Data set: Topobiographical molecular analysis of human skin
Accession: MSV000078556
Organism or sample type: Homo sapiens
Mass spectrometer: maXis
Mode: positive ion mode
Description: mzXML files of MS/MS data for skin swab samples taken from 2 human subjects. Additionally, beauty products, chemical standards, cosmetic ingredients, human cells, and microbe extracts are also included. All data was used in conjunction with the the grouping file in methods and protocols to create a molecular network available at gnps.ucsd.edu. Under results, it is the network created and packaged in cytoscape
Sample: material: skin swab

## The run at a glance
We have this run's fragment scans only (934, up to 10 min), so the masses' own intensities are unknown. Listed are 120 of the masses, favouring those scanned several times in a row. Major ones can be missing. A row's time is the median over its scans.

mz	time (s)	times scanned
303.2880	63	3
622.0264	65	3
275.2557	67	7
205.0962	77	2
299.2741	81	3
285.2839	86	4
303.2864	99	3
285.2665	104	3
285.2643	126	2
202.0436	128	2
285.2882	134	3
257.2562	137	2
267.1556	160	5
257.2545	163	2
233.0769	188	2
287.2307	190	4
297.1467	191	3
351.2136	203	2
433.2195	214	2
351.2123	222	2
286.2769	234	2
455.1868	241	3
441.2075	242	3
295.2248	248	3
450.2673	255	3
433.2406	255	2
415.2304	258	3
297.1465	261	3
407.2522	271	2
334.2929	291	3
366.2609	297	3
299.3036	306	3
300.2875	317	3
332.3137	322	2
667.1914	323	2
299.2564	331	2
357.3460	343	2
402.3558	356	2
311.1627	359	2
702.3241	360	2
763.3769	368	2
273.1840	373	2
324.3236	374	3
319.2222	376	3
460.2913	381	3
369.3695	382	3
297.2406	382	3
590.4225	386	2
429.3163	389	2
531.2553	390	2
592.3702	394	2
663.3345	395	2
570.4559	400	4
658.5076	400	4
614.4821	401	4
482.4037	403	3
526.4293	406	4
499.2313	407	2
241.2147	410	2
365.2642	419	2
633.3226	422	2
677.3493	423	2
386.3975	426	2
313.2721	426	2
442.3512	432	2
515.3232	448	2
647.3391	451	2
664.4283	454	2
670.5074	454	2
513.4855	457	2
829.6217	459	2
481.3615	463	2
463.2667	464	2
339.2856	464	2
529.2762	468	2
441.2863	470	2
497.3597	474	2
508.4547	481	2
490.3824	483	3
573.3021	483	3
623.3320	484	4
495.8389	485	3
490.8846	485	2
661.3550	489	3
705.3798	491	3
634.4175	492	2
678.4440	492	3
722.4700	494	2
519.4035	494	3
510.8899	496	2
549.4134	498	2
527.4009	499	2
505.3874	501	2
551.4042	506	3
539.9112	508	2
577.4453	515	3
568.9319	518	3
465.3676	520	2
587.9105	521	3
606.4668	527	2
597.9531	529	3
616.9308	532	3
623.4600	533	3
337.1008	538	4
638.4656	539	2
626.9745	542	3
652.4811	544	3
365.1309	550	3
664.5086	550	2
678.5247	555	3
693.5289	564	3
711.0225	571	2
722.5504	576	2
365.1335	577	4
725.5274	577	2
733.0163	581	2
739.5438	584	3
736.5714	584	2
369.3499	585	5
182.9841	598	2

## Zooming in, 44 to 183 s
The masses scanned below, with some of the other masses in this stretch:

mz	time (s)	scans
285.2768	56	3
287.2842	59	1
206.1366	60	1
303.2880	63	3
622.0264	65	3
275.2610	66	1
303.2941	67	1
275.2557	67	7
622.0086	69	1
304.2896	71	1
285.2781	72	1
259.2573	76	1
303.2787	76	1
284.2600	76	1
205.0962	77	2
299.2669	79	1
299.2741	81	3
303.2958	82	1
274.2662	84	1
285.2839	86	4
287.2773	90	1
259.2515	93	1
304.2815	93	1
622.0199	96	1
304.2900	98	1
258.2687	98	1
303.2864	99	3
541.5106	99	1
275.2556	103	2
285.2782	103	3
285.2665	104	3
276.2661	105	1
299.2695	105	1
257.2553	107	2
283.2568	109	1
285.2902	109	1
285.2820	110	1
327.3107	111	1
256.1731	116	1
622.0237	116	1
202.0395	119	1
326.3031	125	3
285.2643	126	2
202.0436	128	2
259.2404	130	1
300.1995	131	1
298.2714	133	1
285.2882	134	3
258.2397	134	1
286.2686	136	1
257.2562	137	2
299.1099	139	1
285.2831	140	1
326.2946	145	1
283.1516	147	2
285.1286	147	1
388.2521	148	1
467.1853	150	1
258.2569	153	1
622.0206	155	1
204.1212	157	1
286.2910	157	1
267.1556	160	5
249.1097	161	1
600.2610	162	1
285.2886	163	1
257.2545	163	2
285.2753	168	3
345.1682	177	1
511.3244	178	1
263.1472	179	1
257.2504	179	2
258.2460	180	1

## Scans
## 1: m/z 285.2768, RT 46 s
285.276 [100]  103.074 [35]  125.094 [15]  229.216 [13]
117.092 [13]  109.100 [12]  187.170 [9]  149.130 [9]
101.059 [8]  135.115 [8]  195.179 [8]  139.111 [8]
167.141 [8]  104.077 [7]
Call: Ion formula probably C18H37O2+.
Fragment ions: m/z 101.059 C5H9O2+; m/z 103.074 C5H11O2+; m/z 109.100 C8H13+; m/z 117.092 C6H13O2+; m/z 125.094 C8H13O+; m/z 135.115 C10H15+; m/z 139.111 C9H15O+; m/z 149.130 C11H17+; m/z 187.170 C11H23O2+ loss of C7H14; m/z 229.216 C14H29O2+ loss of C4H8; m/z 285.276 C18H37O2+ precursor

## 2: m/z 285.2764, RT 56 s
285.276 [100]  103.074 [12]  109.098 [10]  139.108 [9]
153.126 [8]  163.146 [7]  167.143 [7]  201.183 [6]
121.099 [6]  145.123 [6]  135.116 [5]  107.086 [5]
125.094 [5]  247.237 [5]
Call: Ion formula probably C18H37O2+.
Fragment ions: m/z 103.074 C5H11O2+; m/z 107.086 C8H11+; m/z 121.099 C9H13+; m/z 125.094 C8H13O+; m/z 135.116 C10H15+; m/z 145.123 C8H17O2+; m/z 153.126 C10H17O+; m/z 201.183 C12H25O2+ loss of C6H12; m/z 285.276 C18H37O2+ precursor

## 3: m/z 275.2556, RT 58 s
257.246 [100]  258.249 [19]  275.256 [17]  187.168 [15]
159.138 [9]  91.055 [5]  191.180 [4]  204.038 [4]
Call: Ion C16H35O3+, likely [M+H]+ of C16H34O3; structure open.
Fragment ions: m/z 159.138 C9H19O2+; m/z 187.168 C11H23O2+ loss of C5H12O; m/z 191.180 C14H23+; m/z 257.246 C16H33O2+ loss of H2O; m/z 275.256 C16H35O3+ precursor

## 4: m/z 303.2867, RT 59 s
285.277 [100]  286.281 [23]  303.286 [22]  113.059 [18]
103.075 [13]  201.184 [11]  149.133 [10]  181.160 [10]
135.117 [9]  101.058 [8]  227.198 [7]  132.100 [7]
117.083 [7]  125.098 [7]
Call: Ion formula probably C18H39O3+. Another ion of the same compound would help confirm this.
Fragment ions: m/z 101.058 C5H9O2+; m/z 103.075 C5H11O2+; m/z 135.117 C10H15+; m/z 149.133 C11H17+; m/z 201.184 C12H25O2+; m/z 285.277 C18H37O2+ loss of H2O; m/z 303.286 C18H39O3+ precursor

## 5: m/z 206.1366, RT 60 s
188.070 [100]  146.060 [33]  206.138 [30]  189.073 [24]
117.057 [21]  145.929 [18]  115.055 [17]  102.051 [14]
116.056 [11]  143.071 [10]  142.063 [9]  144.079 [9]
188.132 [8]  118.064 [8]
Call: Ion formula probably C9H20NO4+. This scan alone may not settle the call. Some main peaks are unassigned, so the spectrum may be mixed.

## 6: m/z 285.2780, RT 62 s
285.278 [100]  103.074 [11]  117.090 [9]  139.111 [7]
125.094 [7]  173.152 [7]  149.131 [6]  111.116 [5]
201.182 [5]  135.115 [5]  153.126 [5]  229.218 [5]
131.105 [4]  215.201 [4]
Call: Ion C18H37O2+, likely [M+H]+ of C18H36O2; structure open.
Possible structures for C18H36O2 [M+H]+ (probability): stearic acid, CCCCCCCCCCCCCCCCCC(=O)O (0.08); Methyl heptadecanoate, CCCCCCCCCCCCCCCCC(=O)OC (0.04); none of these (0.88)
Fragment ions: m/z 103.074 C5H11O2+; m/z 111.116 C8H15+; m/z 117.090 C6H13O2+; m/z 125.094 C8H13O+; m/z 131.105 C7H15O2+; m/z 135.115 C10H15+; m/z 139.111 C9H15O+; m/z 149.131 C11H17+; m/z 153.126 C10H17O+; m/z 173.152 C10H21O2+; m/z 201.182 C12H25O2+ loss of C6H12; m/z 215.201 C13H27O2+ loss of C5H10; m/z 285.278 C18H37O2+ precursor

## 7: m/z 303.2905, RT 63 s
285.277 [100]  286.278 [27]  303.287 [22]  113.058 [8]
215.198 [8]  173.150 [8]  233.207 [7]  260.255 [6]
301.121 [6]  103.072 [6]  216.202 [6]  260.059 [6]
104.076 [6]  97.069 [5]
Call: Ion formula probably C18H39O3+. Another ion of the same compound would help confirm this.
Fragment ions: m/z 215.198 C13H27O2+ loss of C5H12O; m/z 233.207 C13H29O3+ loss of C5H10; m/z 285.277 C18H37O2+ loss of H2O; m/z 303.287 C18H39O3+ precursor

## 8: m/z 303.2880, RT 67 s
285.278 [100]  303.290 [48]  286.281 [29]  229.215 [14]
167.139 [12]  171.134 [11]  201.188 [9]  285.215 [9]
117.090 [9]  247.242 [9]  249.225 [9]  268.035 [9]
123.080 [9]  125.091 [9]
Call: Ion formula probably C18H39O3+. Another ion of the same compound would help confirm this.
Fragment ions: m/z 117.090 C6H13O2+; m/z 229.215 C14H29O2+ loss of C4H10O; m/z 285.278 C18H37O2+ loss of H2O; m/z 303.290 C18H39O3+ precursor

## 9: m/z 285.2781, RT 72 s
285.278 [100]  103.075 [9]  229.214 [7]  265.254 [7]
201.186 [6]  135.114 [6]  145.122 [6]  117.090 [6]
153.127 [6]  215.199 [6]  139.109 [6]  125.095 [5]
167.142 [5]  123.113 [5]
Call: Tentatively Methyl heptadecanoate, CCCCCCCCCCCCCCCCC(=O)OC or a related isomer (C18H36O2, [M+H]+). Likely class: Fatty Acyls.
Fragment ions: m/z 103.075 C5H11O2+; m/z 117.090 C6H13O2+; m/z 125.095 C8H13O+; m/z 135.114 C10H15+; m/z 145.122 C8H17O2+; m/z 153.127 C10H17O+; m/z 201.186 C12H25O2+ loss of C6H12; m/z 215.199 C13H27O2+ loss of C5H10; m/z 229.214 C14H29O2+ loss of C4H8; m/z 285.278 C18H37O2+ precursor

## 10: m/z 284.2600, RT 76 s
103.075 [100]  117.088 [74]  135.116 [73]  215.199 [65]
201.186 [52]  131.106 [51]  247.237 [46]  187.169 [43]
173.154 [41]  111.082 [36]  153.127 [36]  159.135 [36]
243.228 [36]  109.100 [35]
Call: Ion formula probably C17H34NO2+.
Fragment ions: m/z 103.075 C5H11O2+; m/z 109.100 C8H13+; m/z 117.088 C6H13O2+; m/z 131.106 C7H15O2+; m/z 135.116 C10H15+; m/z 153.127 C10H17O+; m/z 159.135 C9H19O2+; m/z 173.154 C10H21O2+; m/z 187.169 C11H23O2+ loss of C6H11N; m/z 201.186 C12H25O2+ loss of C5H9N; m/z 215.199 C13H27O2+ loss of C4H7N; m/z 243.228 C15H31O2+ loss of C2H3N

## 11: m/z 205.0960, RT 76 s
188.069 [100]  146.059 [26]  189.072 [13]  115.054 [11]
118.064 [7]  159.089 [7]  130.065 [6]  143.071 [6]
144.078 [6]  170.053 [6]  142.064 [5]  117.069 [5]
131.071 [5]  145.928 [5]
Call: Tentatively Tryptophan, NC(Cc1c[nH]c2ccccc12)C(=O)O or a related isomer (C11H12N2O2, [M+H]+).
Possible structures for C11H12N2O2 [M+H]+ (probability): Tryptophan, NC(Cc1c[nH]c2ccccc12)C(=O)O (0.42); 2-(1H-indol-3-ylmethylamino)acetic acid, O=C(O)CNCc1c[nH]c2ccccc12 (0.10); none of these (0.48)
Fragment ions: m/z 115.054 C9H7+ loss of C2H6N2O2; m/z 117.069 C9H9+ loss of C2H4N2O2; m/z 118.064 C8H8N+ loss of C3H5NO2; m/z 130.065 C9H8N+ loss of C2H5NO2; m/z 142.064 C10H8N+ loss of CH5NO2; m/z 144.078 C10H10N+ loss of CH3NO2; m/z 146.059 C9H8NO+ loss of C2H5NO; m/z 159.089 C10H11N2+ loss of CH2O2; m/z 188.069 C11H10NO2+ loss of NH3

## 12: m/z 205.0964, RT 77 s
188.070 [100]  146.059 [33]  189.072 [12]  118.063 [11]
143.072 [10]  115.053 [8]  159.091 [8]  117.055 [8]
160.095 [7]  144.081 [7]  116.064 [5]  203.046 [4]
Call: Likely Tryptophan, NC(Cc1c[nH]c2ccccc12)C(=O)O (C11H12N2O2, [M+H]+). Likely class: Indoles and derivatives.
Possible structures for C11H12N2O2 [M+H]+ (probability): Tryptophan, NC(Cc1c[nH]c2ccccc12)C(=O)O (0.80); none of these (0.20)
Fragment ions: m/z 115.053 C9H7+ loss of C2H6N2O2; m/z 118.063 C8H8N+ loss of C3H5NO2; m/z 144.081 C10H10N+ loss of CH3NO2; m/z 146.059 C9H8NO+ loss of C2H5NO; m/z 159.091 C10H11N2+ tryptophan immonium; m/z 188.070 C11H10NO2+ loss of NH3

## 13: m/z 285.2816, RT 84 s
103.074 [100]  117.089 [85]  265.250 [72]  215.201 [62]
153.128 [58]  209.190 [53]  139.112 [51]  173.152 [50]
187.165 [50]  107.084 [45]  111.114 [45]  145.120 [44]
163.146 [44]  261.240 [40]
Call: Ion formula probably C18H37O2+.
Fragment ions: m/z 103.074 C5H11O2+; m/z 107.084 C8H11+; m/z 111.114 C8H15+; m/z 117.089 C6H13O2+; m/z 139.112 C9H15O+; m/z 153.128 C10H17O+; m/z 173.152 C10H21O2+; m/z 215.201 C13H27O2+ loss of C5H10

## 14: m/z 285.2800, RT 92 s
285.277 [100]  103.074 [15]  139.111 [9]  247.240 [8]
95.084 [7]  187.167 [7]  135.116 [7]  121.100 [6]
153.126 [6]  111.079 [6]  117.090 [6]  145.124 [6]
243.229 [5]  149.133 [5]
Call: Ion formula probably C18H37O2+.
Fragment ions: m/z 95.084 C7H11+; m/z 103.074 C5H11O2+; m/z 111.079 C7H11O+; m/z 117.090 C6H13O2+; m/z 121.100 C9H13+; m/z 135.116 C10H15+; m/z 139.111 C9H15O+; m/z 149.133 C11H17+; m/z 153.126 C10H17O+; m/z 187.167 C11H23O2+ loss of C7H14; m/z 243.229 C15H31O2+ loss of C3H6; m/z 285.277 C18H37O2+ precursor

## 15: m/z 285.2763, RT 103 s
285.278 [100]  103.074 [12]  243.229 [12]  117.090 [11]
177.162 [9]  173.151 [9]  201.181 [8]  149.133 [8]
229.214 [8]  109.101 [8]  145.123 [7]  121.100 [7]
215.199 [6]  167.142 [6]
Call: Ion formula probably C18H37O2+. This scan alone may not settle the call.
Fragment ions: m/z 103.074 C5H11O2+; m/z 109.101 C8H13+; m/z 117.090 C6H13O2+; m/z 121.100 C9H13+; m/z 145.123 C8H17O2+; m/z 149.133 C11H17+; m/z 173.151 C10H21O2+; m/z 201.181 C12H25O2+ loss of C6H12; m/z 215.199 C13H27O2+ loss of C5H10; m/z 229.214 C14H29O2+ loss of C4H8; m/z 243.229 C15H31O2+ loss of C3H6; m/z 285.278 C18H37O2+ precursor

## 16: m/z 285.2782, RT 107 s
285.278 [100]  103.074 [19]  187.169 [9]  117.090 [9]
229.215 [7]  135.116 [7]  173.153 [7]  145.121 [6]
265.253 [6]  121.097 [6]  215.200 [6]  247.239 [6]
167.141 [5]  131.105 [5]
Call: Ion C18H37O2+, likely [M+H]+ of C18H36O2; structure open.
Possible structures for C18H36O2 [M+H]+ (probability): Methyl heptadecanoate, CCCCCCCCCCCCCCCCC(=O)OC (0.06); stearic acid, CCCCCCCCCCCCCCCCCC(=O)O (0.06); none of these (0.88)
Fragment ions: m/z 103.074 C5H11O2+; m/z 117.090 C6H13O2+; m/z 131.105 C7H15O2+; m/z 135.116 C10H15+; m/z 145.121 C8H17O2+; m/z 173.153 C10H21O2+; m/z 187.169 C11H23O2+ loss of C7H14; m/z 215.200 C13H27O2+ loss of C5H10; m/z 229.215 C14H29O2+ loss of C4H8; m/z 285.278 C18H37O2+ precursor

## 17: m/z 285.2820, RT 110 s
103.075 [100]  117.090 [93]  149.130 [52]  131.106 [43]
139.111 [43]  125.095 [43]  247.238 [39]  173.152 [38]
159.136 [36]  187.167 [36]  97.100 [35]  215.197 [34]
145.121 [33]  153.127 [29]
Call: Ion formula probably C18H37O2+.
Fragment ions: m/z 97.100 C7H13+; m/z 103.075 C5H11O2+; m/z 117.090 C6H13O2+; m/z 125.095 C8H13O+; m/z 131.106 C7H15O2+; m/z 139.111 C9H15O+; m/z 145.121 C8H17O2+; m/z 149.130 C11H17+; m/z 153.127 C10H17O+; m/z 159.136 C9H19O2+; m/z 173.152 C10H21O2+; m/z 187.167 C11H23O2+ loss of C7H14; m/z 215.197 C13H27O2+ loss of C5H10

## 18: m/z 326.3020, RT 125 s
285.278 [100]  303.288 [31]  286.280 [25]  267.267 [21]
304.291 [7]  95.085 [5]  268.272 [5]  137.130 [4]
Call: Ion formula C20H40NO2+; adduct and structure open. This scan alone may not settle the call.
Fragment ions: m/z 95.085 C7H11+; m/z 267.267 C18H35O+ loss of C2H5NO; m/z 285.278 C18H37O2+ loss of C2H3N

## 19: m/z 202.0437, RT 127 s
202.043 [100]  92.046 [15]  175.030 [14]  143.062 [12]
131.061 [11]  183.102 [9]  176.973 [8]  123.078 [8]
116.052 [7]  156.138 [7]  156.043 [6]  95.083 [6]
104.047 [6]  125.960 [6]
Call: Ion formula C10H8N3S+; adduct and structure open.

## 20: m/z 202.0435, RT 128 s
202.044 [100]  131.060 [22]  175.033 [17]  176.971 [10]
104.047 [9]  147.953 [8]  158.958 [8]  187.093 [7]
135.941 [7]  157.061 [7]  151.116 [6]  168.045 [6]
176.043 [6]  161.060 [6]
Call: Likely Thiabendazole, c1ccc2[nH]c(-c3cscn3)nc2c1 (C10H7N3S, [M+H]+).

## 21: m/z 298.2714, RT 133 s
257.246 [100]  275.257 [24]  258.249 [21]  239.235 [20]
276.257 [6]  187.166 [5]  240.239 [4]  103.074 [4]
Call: Ion formula probably C18H36NO2+. This scan alone may not settle the call.
Fragment ions: m/z 103.074 C5H11O2+; m/z 187.166 C11H23O2+; m/z 239.235 C16H31O+ loss of C2H5NO; m/z 257.246 C16H33O2+ loss of C2H3N

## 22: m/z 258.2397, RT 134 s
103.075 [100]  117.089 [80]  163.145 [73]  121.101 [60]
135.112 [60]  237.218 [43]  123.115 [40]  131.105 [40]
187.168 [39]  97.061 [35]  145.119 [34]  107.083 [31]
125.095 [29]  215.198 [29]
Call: Ion formula probably C15H32NO2+. This scan alone may not settle the call.
Fragment ions: m/z 103.075 C5H11O2+; m/z 107.083 C8H11+; m/z 117.089 C6H13O2+; m/z 121.101 C9H13+; m/z 123.115 C9H15+; m/z 125.095 C8H13O+; m/z 131.105 C7H15O2+; m/z 163.145 C12H19+; m/z 187.168 C11H23O2+ loss of C4H9N; m/z 215.198 C13H27O2+ loss of C2H5N

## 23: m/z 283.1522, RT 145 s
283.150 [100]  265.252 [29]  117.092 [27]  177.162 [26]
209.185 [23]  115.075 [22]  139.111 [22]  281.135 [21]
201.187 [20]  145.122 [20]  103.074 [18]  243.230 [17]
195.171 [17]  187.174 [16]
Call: Ion formula probably C15H23O5+. This scan alone may not settle the call.

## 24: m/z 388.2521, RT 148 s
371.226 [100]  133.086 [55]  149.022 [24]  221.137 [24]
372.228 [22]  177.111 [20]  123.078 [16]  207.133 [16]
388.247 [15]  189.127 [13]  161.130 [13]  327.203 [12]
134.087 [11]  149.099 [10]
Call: Likely Octaethylene glycol, OCCOCCOCCOCCOCCOCCOCCOCCO (C16H34O9, [M+NH4]+). This scan alone may not settle the call.
Possible structures for C16H34O9 [M+NH4]+ (probability): Octaethylene glycol, OCCOCCOCCOCCOCCOCCOCCOCCO (0.74); none of these (0.26)
Fragment ions: m/z 133.086 C6H13O3+; m/z 149.022 C8H5O3+; m/z 161.130 C12H17+; m/z 177.111 C8H17O4+; m/z 189.127 C13H17O+; m/z 327.203 C14H31O8+ loss of C2H7NO; m/z 371.226 C16H35O9+ loss of NH3

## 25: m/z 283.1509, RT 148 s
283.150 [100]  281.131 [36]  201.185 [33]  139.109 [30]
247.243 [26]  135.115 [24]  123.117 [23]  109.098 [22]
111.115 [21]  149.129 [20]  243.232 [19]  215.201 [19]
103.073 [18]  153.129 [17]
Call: Ion formula probably C15H23O5+. This scan alone may not settle the call. Some main peaks are unassigned, so the spectrum may be mixed.

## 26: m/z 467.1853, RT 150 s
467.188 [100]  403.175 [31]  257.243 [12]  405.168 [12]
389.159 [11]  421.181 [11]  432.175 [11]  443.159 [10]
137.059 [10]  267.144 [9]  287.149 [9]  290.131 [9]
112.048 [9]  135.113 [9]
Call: Ion formula probably C21H32NaO10+. Another ion of the same compound would help confirm this.
Fragment ions: m/z 137.059 C8H9O2+; m/z 267.144 C11H23O7+; m/z 287.149 C14H23O6+; m/z 403.175 C20H28NaO7+ loss of CH2O2 + H2O; m/z 421.181 C20H30NaO8+ loss of CH2O2; m/z 467.188 C21H32NaO10+ precursor

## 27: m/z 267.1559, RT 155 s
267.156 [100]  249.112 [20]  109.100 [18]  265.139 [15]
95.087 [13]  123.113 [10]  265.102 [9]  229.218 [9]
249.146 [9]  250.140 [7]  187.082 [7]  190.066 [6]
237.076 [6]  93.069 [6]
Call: Ion formula probably C15H23O4+. This scan alone may not settle the call.

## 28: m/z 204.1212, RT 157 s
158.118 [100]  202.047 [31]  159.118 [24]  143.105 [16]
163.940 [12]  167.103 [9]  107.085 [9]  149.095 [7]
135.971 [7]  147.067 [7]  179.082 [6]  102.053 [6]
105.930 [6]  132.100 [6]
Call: Ion formula probably C9H18NO4+.
Fragment ions: m/z 102.053 C4H8NO2+; m/z 107.085 C8H11+; m/z 132.100 C6H14NO2+ loss of C3H4O2; m/z 143.105 C8H15O2+ loss of CH3NO2; m/z 158.118 C8H16NO2+ loss of CH2O2

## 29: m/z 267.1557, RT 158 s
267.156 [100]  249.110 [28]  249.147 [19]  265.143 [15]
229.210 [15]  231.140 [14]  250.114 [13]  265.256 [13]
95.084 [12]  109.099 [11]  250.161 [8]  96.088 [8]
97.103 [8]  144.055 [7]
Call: Ion formula C13H24NaO4+; adduct and structure open. This scan alone may not settle the call.

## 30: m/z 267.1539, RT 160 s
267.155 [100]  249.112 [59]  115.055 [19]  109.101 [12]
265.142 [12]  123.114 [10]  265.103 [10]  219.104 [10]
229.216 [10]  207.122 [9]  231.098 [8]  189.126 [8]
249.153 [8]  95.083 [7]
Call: Ion formula probably C13H24NaO4+. This scan alone may not settle the call.

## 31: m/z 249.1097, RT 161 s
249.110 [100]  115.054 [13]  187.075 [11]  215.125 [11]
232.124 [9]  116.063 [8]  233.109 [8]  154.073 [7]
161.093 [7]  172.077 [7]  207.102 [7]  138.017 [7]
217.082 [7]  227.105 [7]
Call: Ion formula probably C14H17O4+. This scan alone may not settle the call.

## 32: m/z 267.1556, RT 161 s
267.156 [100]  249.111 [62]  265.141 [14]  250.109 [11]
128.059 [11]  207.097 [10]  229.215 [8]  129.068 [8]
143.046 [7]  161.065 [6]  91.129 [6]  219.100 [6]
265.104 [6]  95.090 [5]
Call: Ion formula C13H24NaO4+; adduct and structure open. This scan alone may not settle the call.

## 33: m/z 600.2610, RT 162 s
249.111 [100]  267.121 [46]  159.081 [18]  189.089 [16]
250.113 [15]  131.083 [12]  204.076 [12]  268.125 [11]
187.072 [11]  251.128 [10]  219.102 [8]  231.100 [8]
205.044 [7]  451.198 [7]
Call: Tentatively Lyoniresinol 9'-glucoside, COc1cc(C2c3c(cc(OC)c(O)c3OC)CC(CO)C2COC2OC(CO)C(O)C(O)C2O)cc(OC)c1O or a related isomer (C28H38O13, [M+NH4]+).
Fragment ions: m/z 131.083 C10H11+; m/z 159.081 C11H11O+; m/z 189.089 C12H13O2+; m/z 219.102 C13H15O3+; m/z 231.100 C14H15O3+; m/z 249.111 C14H17O4+; m/z 251.128 C14H19O4+; m/z 267.121 C14H19O5+; m/z 451.198 C23H31O9+

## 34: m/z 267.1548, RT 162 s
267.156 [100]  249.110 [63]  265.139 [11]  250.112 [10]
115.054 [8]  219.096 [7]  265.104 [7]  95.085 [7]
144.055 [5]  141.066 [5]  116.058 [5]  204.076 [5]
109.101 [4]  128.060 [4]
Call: Ion formula probably C13H24NaO4+. This scan alone may not settle the call.

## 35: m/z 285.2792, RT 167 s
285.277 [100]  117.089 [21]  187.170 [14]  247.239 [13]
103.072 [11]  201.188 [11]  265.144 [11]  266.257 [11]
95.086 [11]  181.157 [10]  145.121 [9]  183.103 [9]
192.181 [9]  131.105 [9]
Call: Ion formula probably C18H37O2+. This scan alone may not settle the call.

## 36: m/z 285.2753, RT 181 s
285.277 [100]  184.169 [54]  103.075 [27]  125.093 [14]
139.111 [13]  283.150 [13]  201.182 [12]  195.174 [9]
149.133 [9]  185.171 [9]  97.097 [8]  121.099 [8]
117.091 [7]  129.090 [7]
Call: Ion formula probably C18H37O2+. This scan alone may not settle the call.
Fragment ions: m/z 103.075 C5H11O2+; m/z 117.091 C6H13O2+; m/z 121.099 C9H13+; m/z 129.090 C7H13O2+; m/z 139.111 C9H15O+; m/z 149.133 C11H17+; m/z 201.182 C12H25O2+ loss of C6H12; m/z 285.277 C18H37O2+ precursor

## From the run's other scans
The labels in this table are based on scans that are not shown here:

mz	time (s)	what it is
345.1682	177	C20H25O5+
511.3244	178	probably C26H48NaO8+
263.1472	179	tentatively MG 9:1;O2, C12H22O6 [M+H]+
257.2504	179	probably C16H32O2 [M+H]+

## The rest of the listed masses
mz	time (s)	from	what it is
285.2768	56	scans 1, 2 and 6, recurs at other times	probably C18H36O2 [M+H]+ (perhaps background, or a peak's tail)
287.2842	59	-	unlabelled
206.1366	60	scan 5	tentatively C9H20NO4+ (the spectrum may be mixed)
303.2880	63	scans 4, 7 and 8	tentatively C18H39O3+
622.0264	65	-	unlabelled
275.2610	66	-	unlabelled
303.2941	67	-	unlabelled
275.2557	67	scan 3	probably C16H34O3 [M+H]+
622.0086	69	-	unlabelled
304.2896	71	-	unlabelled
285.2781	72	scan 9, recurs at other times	tentatively Methyl heptadecanoate or an isomer, C18H36O2 [M+H]+, often an added standard (perhaps background, or a peak's tail)
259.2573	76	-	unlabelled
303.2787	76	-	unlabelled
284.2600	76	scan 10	tentatively C17H34NO2+
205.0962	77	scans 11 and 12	likely Tryptophan, C11H12N2O2 [M+H]+
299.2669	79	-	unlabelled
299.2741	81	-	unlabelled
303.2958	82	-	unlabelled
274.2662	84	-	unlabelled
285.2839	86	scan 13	tentatively C18H37O2+
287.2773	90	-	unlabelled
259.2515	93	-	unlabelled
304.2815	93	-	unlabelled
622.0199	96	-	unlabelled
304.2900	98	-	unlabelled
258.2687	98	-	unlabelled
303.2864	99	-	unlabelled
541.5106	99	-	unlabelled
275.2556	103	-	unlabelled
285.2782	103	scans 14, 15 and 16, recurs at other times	probably C18H36O2 [M+H]+ (perhaps background, or a peak's tail)
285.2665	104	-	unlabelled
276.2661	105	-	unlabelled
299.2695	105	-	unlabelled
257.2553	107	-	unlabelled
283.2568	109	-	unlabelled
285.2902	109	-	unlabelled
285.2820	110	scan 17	tentatively C18H37O2+
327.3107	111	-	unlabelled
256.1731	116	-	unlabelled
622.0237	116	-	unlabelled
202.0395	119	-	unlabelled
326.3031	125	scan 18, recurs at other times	probably C20H40NO2+ (perhaps background, or a peak's tail)
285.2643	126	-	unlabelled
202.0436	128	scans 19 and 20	likely Thiabendazole, C10H7N3S [M+H]+
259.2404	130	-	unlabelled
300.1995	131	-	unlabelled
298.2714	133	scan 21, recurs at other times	tentatively C18H36NO2+ (perhaps background, or a peak's tail)
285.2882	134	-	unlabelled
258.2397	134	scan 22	tentatively C15H32NO2+
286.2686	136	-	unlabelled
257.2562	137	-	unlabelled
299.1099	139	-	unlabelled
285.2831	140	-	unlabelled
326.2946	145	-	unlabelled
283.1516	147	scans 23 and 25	tentatively C15H23O5+
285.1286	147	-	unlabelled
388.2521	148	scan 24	likely Octaethylene glycol, C16H34O9 [M+NH4]+, usually a lab contaminant
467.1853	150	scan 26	tentatively C21H32NaO10+
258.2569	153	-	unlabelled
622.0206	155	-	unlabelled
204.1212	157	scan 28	tentatively C9H18NO4+
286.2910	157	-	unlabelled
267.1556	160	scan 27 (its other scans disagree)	tentatively C15H23O4+
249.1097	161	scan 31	tentatively C14H17O4+
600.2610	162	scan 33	tentatively Lyoniresinol 9'-glucoside or an isomer, C28H38O13 [M+NH4]+
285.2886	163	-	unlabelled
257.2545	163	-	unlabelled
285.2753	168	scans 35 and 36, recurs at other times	tentatively C18H37O2+ (perhaps background, or a peak's tail)
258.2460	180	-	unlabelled